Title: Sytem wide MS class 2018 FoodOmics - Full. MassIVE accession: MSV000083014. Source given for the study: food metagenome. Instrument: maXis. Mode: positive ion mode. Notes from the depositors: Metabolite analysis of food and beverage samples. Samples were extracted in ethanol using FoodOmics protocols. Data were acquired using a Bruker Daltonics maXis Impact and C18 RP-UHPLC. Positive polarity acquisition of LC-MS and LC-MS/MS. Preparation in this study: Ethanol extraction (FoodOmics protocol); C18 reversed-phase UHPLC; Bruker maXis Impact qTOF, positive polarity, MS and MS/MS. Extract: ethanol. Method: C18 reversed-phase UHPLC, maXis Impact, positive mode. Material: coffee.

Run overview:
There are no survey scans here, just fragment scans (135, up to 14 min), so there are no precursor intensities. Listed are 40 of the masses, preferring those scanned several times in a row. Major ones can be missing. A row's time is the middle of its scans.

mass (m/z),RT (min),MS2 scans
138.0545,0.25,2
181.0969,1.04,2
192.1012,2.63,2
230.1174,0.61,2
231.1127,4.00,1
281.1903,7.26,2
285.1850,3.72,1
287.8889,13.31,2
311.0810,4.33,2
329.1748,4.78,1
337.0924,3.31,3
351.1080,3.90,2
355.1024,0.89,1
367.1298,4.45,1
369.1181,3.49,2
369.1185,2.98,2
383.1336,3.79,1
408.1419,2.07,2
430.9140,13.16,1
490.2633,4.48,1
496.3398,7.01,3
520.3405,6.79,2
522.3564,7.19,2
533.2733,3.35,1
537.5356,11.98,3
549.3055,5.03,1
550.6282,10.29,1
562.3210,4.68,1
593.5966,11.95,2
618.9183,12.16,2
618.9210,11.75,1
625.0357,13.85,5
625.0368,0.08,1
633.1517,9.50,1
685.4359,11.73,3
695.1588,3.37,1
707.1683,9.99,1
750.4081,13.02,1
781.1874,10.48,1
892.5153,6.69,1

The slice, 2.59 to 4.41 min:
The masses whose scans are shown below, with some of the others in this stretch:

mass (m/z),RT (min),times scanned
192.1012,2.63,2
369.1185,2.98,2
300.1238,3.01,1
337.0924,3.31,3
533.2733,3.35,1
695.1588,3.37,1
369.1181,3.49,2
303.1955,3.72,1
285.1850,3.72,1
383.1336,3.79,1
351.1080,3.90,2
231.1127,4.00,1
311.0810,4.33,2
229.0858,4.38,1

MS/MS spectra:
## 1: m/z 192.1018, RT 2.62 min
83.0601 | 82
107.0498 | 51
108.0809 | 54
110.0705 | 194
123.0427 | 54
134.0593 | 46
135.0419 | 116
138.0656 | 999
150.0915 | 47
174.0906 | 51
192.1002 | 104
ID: Ion formula C11H14NO2+; adduct and structure open. This scan alone may not settle the call. Some main peaks are unassigned, so the spectrum may be mixed.

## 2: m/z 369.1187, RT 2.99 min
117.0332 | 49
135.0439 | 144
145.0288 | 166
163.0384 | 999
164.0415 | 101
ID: Likely formula C17H20O9 ([M+H]+, ion C17H21O9+). Likely class: Cinnamic acids and derivatives.
Fragment ions:
163.0384 C9H7O3+
135.0439 C8H7O2+
117.0332 C8H5O+

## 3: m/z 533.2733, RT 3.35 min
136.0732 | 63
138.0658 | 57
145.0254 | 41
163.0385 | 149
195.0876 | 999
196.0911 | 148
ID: Ion formula C25H37N6O7+; adduct and structure open. Likely class: Polypeptides. This scan alone may not settle the call.
Fragment ions:
195.0876 C8H11N4O2+
163.0385 C9H7O3+
138.0658 C6H8N3O+

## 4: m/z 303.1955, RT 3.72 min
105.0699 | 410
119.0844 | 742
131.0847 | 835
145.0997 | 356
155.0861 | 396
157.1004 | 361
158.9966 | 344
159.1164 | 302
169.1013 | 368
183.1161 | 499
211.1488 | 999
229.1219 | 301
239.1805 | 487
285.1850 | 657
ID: Ion formula C19H27O3+; adduct and structure open.
Fragment ions:
285.1850 C19H25O2+ (H2O lost)
229.1219 C15H17O2+ (C4H10O lost)
183.1161 C14H15+
169.1013 C13H13+
159.1164 C12H15+
157.1004 C12H13+
145.0997 C11H13+
131.0847 C10H11+
119.0844 C9H11+
105.0699 C8H9+

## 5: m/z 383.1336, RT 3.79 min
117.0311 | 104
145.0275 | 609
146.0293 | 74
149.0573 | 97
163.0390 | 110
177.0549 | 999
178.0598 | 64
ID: Tentatively Methyl 3-O-feruloylquinate, COC(=O)C1(O)CC(O)C(O)C(OC(=O)C=Cc2ccc(O)c(OC)c2)C1 or a related isomer (C18H22O9, [M+H]+).
Fragment ions:
177.0549 C10H9O3+
163.0390 C9H7O3+
145.0275 C9H5O2+
Chance of each structure for C18H22O9 [M+H]+:
0.20 Methyl 3-O-feruloylquinate, COC(=O)C1(O)CC(O)C(O)C(OC(=O)C=Cc2ccc(O)c(OC)c2)C1
0.11 COC(=O)C1(O)CC(O)C(OC(=O)C=Cc2ccc(O)c(OC)c2)C(O)C1
0.69 not listed

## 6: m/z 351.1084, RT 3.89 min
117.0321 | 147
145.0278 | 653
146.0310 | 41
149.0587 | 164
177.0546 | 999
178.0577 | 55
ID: Ion formula C17H19O8+; adduct and structure open. Likely class: Cinnamic acids and derivatives.
Fragment ions:
177.0546 C10H9O3+
149.0587 C9H9O2+
145.0278 C9H5O2+
117.0321 C8H5O+

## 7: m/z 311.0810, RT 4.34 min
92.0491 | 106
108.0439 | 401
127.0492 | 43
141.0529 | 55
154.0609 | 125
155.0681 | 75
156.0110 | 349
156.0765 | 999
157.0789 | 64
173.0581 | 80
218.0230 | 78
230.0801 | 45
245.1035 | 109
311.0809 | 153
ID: [M+H]+ of C12H14N4O4S, probably Sulfadimethoxine, COc1cc(NS(=O)(=O)c2ccc(N)cc2)nc(OC)n1. Likely class: Benzene and substituted derivatives.
Fragment ions:
311.0809 C12H15N4O4S+ precursor
245.1035 C12H13N4O2+ (H2O2S lost)
218.0230 C6H8N3O4S+ (piece *S(=O)(=O)Nc1cc(OC)nc(OC)n1)
156.0765 C6H10N3O2+ (piece *Nc1cc(OC)nc(OC)n1)
156.0110 C6H6NO2S+ (piece *S(=O)(=O)c1ccc(N)cc1)
154.0609 C6H8N3O2+ (piece *Nc1cc(OC)nc(OC)n1)
127.0492 C5H7N2O2+
108.0439 C6H6NO+
92.0491 C6H6N+ (piece *c1ccc(N)cc1)
Chance of each structure for C12H14N4O4S [M+H]+:
0.79 Sulfadimethoxine, COc1cc(NS(=O)(=O)c2ccc(N)cc2)nc(OC)n1
0.09 sulphamoprine, COc1cc(OC)nc(NS(=O)(=O)c2ccc(N)cc2)n1
0.05 Sulfadoxine, COc1ncnc(NS(=O)(=O)c2ccc(N)cc2)c1OC
0.07 not listed

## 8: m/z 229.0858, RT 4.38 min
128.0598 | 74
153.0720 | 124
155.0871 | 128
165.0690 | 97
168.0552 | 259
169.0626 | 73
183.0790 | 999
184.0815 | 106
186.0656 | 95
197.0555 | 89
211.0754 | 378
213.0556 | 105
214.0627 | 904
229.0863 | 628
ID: Best ion formula, uncertain: C14H13O3+. This spectrum alone may not be enough to confirm it.
Fragment ions:
229.0863 C14H13O3+ precursor
214.0627 C13H10O3+•
211.0754 C14H11O2+ (H2O lost)
183.0790 C13H11O+ (CH2O2 lost)
165.0690 C13H9+ (CH2O2 + H2O lost)
Chance of each structure for C14H12O3 [M+H]+:
0.12 Pannarol, Cc1cc(O)c2c(c1)oc1cc(O)cc(C)c12
0.03 3,7-dimethyldibenzofuran-1,9-diol, Cc1cc(O)c2c(c1)oc1cc(C)cc(O)c12
0.85 not listed

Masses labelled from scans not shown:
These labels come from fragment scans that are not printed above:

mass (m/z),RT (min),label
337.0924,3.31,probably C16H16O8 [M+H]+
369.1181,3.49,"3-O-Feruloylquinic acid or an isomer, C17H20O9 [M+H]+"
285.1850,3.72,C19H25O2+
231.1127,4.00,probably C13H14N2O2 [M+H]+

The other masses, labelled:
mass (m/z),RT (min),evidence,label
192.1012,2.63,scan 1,probably C11H14NO2+ (the spectrum may be mixed)
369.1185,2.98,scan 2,probably C17H20O9 [M+H]+
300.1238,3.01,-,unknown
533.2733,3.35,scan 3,probably C25H37N6O7+
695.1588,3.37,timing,probably [2M+Na]+ of the molecule that gives 337.0924 (C16H16O8)
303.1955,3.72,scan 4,C19H27O3+
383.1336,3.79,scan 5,"tentatively Methyl 3-O-feruloylquinate or an isomer, C18H22O9 [M+H]+"
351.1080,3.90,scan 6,C17H19O8+
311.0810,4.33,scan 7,"likely Sulfadimethoxine, C12H14N4O4S [M+H]+, often an added standard"
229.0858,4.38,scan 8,tentatively C14H13O3+

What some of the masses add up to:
- At 3.31 min, 2 masses probably come from one molecule, C16H16O8: 337.0924 [M+H]+ and 695.1588 [2M+Na]+.